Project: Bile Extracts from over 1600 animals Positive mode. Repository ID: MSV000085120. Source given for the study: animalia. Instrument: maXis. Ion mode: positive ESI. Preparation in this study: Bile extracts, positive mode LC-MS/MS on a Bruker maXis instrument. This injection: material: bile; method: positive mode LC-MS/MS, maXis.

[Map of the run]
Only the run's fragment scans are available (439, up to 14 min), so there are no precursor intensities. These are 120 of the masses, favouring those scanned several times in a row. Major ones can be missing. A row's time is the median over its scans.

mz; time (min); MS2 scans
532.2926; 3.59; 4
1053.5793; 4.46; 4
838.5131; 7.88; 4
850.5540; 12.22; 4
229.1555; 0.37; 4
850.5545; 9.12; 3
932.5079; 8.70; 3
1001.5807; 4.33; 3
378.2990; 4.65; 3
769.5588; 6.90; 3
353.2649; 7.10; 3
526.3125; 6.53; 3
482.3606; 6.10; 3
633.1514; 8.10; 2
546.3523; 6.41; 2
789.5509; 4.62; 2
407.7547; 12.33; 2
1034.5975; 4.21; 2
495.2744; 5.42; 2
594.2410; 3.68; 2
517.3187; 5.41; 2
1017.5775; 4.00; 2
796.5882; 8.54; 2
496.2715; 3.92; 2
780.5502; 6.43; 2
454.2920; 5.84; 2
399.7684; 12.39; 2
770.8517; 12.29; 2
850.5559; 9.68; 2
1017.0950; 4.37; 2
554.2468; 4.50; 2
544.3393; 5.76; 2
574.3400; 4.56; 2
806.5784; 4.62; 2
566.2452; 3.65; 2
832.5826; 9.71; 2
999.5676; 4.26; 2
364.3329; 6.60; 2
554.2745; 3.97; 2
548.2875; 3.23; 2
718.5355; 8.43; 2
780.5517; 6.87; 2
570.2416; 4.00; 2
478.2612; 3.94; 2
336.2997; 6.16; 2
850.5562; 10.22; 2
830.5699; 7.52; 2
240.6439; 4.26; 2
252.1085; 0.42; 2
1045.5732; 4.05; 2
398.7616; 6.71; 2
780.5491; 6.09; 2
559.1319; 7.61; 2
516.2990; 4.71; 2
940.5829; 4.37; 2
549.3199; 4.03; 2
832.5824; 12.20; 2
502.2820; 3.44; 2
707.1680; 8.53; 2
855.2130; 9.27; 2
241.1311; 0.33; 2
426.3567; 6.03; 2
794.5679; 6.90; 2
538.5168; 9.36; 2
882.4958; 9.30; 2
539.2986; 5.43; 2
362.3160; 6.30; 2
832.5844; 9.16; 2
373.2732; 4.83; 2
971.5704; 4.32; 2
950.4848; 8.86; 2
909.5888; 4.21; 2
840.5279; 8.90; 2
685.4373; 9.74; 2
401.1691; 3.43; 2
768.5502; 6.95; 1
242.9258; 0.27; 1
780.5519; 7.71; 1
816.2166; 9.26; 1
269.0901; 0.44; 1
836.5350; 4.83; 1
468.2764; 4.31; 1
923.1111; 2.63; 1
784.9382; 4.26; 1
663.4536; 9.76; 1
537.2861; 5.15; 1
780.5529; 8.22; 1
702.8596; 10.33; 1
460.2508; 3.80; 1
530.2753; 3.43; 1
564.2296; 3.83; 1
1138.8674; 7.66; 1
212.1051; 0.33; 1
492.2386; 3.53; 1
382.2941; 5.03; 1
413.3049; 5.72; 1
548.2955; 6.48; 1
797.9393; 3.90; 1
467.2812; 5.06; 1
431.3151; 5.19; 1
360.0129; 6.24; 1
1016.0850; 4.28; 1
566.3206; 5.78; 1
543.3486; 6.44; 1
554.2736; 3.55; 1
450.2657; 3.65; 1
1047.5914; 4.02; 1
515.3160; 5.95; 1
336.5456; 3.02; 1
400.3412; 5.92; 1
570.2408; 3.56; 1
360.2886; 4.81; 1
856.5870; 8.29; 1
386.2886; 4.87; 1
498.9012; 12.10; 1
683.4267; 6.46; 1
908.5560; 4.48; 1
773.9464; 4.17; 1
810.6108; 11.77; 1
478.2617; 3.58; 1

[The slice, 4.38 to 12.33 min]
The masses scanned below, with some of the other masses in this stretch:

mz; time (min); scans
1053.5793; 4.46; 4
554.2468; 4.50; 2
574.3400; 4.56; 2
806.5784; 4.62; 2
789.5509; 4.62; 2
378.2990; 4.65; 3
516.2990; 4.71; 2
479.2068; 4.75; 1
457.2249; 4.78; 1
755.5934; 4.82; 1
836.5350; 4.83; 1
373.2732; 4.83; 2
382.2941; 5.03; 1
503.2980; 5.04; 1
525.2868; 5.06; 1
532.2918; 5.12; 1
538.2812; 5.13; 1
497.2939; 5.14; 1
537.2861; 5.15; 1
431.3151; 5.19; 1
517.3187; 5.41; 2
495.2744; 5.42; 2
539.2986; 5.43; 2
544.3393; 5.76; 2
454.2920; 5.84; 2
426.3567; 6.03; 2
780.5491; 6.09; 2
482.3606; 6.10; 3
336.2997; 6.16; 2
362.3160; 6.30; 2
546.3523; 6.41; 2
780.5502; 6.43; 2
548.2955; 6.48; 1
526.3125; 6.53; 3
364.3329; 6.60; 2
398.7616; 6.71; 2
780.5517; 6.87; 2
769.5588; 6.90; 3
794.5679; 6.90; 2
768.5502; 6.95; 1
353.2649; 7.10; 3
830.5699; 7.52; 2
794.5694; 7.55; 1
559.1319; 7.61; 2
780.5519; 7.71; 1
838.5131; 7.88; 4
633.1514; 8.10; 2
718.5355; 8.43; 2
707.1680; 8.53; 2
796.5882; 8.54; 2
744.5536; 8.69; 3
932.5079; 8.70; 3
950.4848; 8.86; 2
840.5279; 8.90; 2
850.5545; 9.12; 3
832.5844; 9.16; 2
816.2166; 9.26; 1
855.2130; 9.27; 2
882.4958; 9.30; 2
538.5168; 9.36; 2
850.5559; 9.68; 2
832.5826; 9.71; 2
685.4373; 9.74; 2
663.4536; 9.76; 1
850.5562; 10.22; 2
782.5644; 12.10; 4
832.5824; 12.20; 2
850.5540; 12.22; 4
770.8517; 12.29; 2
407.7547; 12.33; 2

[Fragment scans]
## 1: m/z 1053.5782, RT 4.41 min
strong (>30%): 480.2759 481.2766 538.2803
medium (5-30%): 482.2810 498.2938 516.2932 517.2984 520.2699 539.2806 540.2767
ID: Composition C52H90N2NaO14S2+; not identified further. Much of the strong signal is not assigned to this ion.

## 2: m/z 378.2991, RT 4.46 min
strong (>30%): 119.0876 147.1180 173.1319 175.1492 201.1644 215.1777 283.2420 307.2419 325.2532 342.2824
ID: Best ion formula, uncertain: C23H40NO3+. (p = 0.79).
Fragment ions: 325.2532 C23H33O+ (loss of 2 H2O + NH3) | 307.2419 C23H31+ | 283.2420 C21H31+ | 215.1777 C16H23+ | 201.1644 C15H21+ | 175.1492 C13H19+ | 173.1319 C13H17+ | 147.1180 C11H15+

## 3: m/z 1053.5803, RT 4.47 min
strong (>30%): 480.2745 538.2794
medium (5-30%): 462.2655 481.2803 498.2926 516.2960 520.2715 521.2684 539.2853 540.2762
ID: Composition C52H90N2NaO14S2+; not identified further. Much of the strong signal is not assigned to this ion.

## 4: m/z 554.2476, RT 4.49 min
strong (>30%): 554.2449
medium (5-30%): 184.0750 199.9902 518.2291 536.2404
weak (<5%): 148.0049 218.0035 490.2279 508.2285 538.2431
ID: Precursor loses H2O to 536.2404, 2 H2O to 518.2291, CH2O2 + H2O to 490.2279.

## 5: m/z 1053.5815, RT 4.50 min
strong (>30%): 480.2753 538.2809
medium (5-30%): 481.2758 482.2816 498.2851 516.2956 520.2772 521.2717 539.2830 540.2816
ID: Composition C52H90N2NaO14S2+; not identified further. Much of the strong signal is not assigned to this ion.

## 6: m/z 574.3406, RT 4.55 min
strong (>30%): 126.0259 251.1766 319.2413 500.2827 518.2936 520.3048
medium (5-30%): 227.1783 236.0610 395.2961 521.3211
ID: [M+H]+ of C29H51NO8S; probably CC(CCC(O)C(C)C(=O)NCCS(=O)(=O)O)C1CCC2C3C(O)CC4CC(O)CCC4(C)C3CC(O)C12C or a near isomer. (p = 0.74). Class: Steroids and steroid derivatives.
Fragment ions: 251.1766 C19H23+ | 227.1783 C17H23+
Possible structures for C29H51NO8S [M+H]+ (probability): CC(CCC(O)C(C)C(=O)NCCS(=O)(=O)O)C1CCC2C3C(O)CC4CC(O)CCC4(C)C3CC(O)C12C: 14% | none of these: 86%

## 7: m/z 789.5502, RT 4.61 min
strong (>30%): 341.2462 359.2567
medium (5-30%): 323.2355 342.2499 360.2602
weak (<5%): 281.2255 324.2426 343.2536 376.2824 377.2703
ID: Composition C46H77O10+; not identified further. (p = 0.96).
Fragment ions: 359.2567 C23H35O3+ | 341.2462 C23H33O2+ | 323.2355 C23H31O+

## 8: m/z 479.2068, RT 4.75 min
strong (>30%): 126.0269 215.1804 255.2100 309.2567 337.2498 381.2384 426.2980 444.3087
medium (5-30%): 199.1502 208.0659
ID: Best ion formula, uncertain: C23H36NaO7S+. Another ion of the same compound would help confirm this. (p = 0.66).
Fragment ions: 381.2384 C23H34NaO3+ (loss of H2O4S) | 337.2498 C22H34NaO+ | 199.1502 C12H23S+

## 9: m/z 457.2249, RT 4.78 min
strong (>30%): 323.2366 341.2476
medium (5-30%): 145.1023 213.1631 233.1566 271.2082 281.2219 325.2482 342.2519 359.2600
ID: C23H37O7S+; most likely C23H36O7S as [M+H]+. No structure assigned. (p = 0.71). Class: Steroids and steroid derivatives.
Fragment ions: 359.2600 C23H35O3+ (loss of H2O4S) | 341.2476 C20H37O2S+ | 323.2366 C20H35OS+ | 271.2082 C16H31OS+ | 233.1566 C12H25O2S+ | 213.1631 C16H21+ | 145.1023 C11H13+

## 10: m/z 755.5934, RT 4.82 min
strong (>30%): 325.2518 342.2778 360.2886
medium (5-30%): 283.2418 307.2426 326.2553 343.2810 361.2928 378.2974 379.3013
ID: Composition C46H79N2O6+; not identified further. (p = 0.97). Class: Steroids and steroid derivatives.
Fragment ions: 360.2886 C23H38NO2+ | 342.2778 C23H36NO+ | 325.2518 C23H33O+ | 307.2426 C23H31+ | 283.2418 C21H31+

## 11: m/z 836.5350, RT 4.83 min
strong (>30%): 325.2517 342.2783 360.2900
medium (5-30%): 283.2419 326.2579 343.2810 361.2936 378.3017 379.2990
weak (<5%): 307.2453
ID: Best ion formula, uncertain: C48H76NaO10+. The selected precursor is its M+1 isotope peak. (p = 0.73)

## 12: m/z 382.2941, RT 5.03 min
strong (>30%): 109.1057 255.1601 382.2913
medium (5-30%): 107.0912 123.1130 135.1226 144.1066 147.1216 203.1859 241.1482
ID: Best ion formula, uncertain: C22H40NO4+.

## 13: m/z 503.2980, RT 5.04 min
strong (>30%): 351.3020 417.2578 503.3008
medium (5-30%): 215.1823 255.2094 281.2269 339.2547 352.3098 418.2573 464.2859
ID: Best ion formula, uncertain: C26H47O7S+. This scan alone may not settle the call. Much of the strong signal is not assigned to this ion.

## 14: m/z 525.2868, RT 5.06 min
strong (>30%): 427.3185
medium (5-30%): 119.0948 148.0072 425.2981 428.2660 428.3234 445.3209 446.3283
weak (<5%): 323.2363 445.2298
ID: C26H46NaO7S+; most likely C26H46O7S as [M+Na]+. No structure assigned. (p = 0.89).
Fragment ions: 427.3185 C26H44NaO3+ (loss of H2O4S)

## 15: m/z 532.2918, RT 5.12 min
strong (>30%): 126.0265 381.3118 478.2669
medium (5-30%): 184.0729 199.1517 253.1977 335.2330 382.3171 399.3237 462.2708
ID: Unknown.

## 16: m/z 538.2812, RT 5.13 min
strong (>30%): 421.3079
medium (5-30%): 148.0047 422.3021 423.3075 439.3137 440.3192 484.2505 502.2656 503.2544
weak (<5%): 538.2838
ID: Best ion formula, uncertain: C26H45NNaO7S+. This scan alone may not settle the call. Much of the strong signal is not assigned to this ion.

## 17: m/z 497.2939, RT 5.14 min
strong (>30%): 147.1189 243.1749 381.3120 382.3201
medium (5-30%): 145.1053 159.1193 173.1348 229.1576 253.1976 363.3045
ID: Composition C27H45O6S+; not identified further. This scan alone may not settle the call. (p = 0.94).
Fragment ions: 363.3045 C24H43S+ | 253.1976 C16H29S+ | 243.1749 C17H23O+ | 229.1576 C16H21O+ | 173.1348 C10H21S+ | 159.1193 C9H19S+ | 147.1189 C8H19S+ | 145.1053 C8H17S+

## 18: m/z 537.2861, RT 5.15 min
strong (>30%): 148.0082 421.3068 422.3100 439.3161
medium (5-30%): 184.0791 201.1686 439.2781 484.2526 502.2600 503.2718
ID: Best ion formula, uncertain: C27H46NaO7S+. This scan alone may not settle the call. (p = 0.67).
Fragment ions: 439.3161 C27H44NaO3+ (loss of H2O4S) | 421.3068 C24H46NaO2S+ | 201.1686 C12H25S+

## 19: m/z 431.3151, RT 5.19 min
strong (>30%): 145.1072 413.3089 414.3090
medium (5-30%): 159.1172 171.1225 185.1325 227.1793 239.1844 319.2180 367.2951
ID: Composition C27H43O4+; not identified further.

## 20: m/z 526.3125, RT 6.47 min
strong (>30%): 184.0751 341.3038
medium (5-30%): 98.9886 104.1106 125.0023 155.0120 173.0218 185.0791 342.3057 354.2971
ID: Tentatively the lipid LPS 18:0 (C24H48NO9P, [M+H]+). (p = 0.58).
Fragment ions: 354.2971 C21H40NO3+ | 341.3038 C21H41O3+ | 184.0751 C12H10NO+

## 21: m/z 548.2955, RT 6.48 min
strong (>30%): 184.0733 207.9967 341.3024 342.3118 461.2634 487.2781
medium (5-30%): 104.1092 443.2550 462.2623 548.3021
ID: Comes out with scan 20, and together they fit one molecule, C24H48NO9P, as [M+H]+ there and [M+Na]+ here. The ion is then C24H48NNaO9P+.
Fragment ions: 487.2781 C23H45NaO7P+ (loss of CH3NO2) | 342.3118 C22H41NNa+ | 341.3024 C21H41O3+ | 207.9967 C3H8NNaO6P+

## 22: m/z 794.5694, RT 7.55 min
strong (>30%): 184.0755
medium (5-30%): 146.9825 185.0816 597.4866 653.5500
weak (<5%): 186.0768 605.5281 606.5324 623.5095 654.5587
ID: Composition C45H81NO8P+; not identified further. (p = 0.98).
Fragment ions: 653.5500 C43H73O4+ | 184.0755 C12H10NO+ | 146.9825 C4H4O4P+

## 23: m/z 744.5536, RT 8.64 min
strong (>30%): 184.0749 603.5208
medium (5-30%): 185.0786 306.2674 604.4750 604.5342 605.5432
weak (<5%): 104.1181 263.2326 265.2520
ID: Best ion formula, uncertain: C41H79NO8P+. (p = 0.76).
Fragment ions: 265.2520 C18H33O+ | 184.0749 C12H10NO+

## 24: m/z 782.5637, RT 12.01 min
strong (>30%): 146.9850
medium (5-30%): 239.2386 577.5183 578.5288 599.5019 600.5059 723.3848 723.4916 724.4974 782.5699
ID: Probably PC 34:1, C42H82NO8P, as [M+Na]+. (p = 0.79).
Fragment ions: 782.5699 C42H82NNaO8P+ (precursor) | 723.4916 C39H73NaO8P+ (loss of C3H9N) | 239.2386 C16H31O+ | 146.9850 C4H4O4P+

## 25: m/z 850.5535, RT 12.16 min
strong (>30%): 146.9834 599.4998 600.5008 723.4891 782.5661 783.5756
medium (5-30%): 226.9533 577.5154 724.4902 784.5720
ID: Best ion formula, uncertain: C45H82NNaO10P+. Another ion of the same compound would help confirm this. (p = 0.74).
Fragment ions: 146.9834 C4H4O4P+

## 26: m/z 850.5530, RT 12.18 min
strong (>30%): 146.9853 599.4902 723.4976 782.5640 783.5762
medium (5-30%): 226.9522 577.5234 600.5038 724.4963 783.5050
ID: Best ion formula, uncertain: C45H82NNaO10P+. Another ion of the same compound would help confirm this. (p = 0.67).
Fragment ions: 600.5038 C33H72NNaO4P+ | 577.5234 C37H69O4+ | 146.9853 C4H4O4P+

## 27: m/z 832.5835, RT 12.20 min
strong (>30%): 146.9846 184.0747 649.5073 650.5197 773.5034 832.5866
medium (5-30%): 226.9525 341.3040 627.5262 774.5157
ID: Best ion formula, uncertain: C46H84NNaO8P+. (p = 0.77).
Fragment ions: 832.5866 C46H84NNaO8P+ (precursor) | 773.5034 C43H75NaO8P+ (loss of C3H9N) | 650.5197 C37H74NNaO4P+ | 341.3040 C21H41O3+ | 146.9846 C4H4O4P+

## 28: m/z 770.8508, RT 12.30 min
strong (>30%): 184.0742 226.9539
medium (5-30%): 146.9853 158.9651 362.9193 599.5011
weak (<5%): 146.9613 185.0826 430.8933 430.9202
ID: Reads as salt cluster ion. This scan alone may not settle the call. (p = 0.88)

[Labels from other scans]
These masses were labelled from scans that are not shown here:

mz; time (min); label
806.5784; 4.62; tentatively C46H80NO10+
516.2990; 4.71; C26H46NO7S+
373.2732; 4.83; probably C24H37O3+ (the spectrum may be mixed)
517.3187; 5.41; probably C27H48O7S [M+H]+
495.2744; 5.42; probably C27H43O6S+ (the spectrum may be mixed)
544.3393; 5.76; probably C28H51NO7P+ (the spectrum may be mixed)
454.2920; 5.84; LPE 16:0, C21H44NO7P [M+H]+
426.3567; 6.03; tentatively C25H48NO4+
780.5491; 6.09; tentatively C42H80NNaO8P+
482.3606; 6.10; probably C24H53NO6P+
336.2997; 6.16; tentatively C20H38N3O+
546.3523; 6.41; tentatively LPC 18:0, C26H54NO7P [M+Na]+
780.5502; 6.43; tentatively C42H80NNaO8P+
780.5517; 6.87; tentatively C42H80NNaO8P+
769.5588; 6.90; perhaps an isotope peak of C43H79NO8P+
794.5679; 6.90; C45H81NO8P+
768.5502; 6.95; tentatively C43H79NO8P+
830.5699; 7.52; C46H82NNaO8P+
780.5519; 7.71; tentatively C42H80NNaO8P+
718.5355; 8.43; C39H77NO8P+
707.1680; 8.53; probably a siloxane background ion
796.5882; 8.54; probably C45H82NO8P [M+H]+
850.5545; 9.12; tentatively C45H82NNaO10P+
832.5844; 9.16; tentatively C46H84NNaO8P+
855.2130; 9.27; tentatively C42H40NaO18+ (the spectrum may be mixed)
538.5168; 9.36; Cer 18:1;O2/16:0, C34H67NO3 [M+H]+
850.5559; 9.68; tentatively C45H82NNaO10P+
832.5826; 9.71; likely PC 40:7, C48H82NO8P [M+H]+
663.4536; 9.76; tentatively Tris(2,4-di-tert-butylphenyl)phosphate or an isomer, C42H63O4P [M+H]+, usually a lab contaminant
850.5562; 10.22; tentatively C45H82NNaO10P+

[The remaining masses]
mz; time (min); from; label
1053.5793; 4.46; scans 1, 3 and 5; probably C52H90N2NaO14S2+ (the spectrum may be mixed)
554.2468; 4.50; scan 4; not assigned
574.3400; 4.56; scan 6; likely CC(CCC(O)C(C)C(=O)NCCS(=O)(=O)O)C1CCC2C3C(O)CC4CC(O)CCC4(C)C3CC(O)C12C or an isomer, C29H51NO8S [M+H]+
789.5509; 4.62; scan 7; C46H77O10+
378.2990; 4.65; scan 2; tentatively C23H40NO3+
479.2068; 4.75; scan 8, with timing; probably [M+Na]+ of the molecule that gives 457.2249 (C23H36O7S)
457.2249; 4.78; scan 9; probably C23H36O7S [M+H]+
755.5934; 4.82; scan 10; C46H79N2O6+
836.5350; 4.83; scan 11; perhaps an isotope peak of C48H76NaO10+
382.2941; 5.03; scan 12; tentatively C22H40NO4+
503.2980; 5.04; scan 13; tentatively C26H47O7S+ (the spectrum may be mixed)
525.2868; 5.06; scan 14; probably C26H46O7S [M+Na]+
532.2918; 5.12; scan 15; not assigned
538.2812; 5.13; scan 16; tentatively C26H45NNaO7S+ (the spectrum may be mixed)
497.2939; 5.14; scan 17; probably C27H45O6S+
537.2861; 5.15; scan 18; tentatively C27H46NaO7S+
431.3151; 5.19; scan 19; probably C27H43O4+
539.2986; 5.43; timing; probably [M+Na]+ of the molecule that gives 517.3187 (C27H48O7S)
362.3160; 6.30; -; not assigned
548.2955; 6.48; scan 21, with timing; probably [M+Na]+ of the molecule that gives 526.3125 (tentatively LPS 18:0)
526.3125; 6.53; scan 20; tentatively LPS 18:0, C24H48NO9P [M+H]+
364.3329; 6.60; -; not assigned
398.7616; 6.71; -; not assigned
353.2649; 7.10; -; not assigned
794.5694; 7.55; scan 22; C45H81NO8P+
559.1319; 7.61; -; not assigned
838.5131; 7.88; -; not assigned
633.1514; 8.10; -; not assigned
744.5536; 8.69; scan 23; tentatively C41H79NO8P+
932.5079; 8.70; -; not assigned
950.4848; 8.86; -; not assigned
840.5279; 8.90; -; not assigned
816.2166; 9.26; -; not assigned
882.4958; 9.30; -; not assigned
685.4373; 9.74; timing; probably [M+Na]+ of the molecule that gives 663.4536 (tentatively Tris(2,4-di-tert-butylphenyl)phosphate or an isomer), usually a lab contaminant
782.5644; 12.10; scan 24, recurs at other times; likely PC 34:1, C42H82NO8P [M+Na]+ (perhaps background, or a peak's tail)
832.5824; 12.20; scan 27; tentatively C46H84NNaO8P+
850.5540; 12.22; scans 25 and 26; tentatively C45H82NNaO10P+
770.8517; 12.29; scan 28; probably a salt cluster ion
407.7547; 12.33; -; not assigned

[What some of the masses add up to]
- At 4.78 min, 2 masses probably come from one molecule, C23H36O7S: 457.2249 [M+H]+ and 479.2068 [M+Na]+.
- At 5.41 min, 2 masses probably come from one molecule, C27H48O7S: 517.3187 [M+H]+ and 539.2986 [M+Na]+.
- At 6.53 min, 2 masses probably come from one molecule, tentatively LPS 18:0 (C24H48NO9P): 526.3125 [M+H]+ and 548.2955 [M+Na]+.
- At 9.76 min, 2 masses probably come from one molecule, tentatively Tris(2,4-di-tert-butylphenyl)phosphate or an isomer (C42H63O4P), usually a lab contaminant: 663.4536 [M+H]+ and 685.4373 [M+Na]+.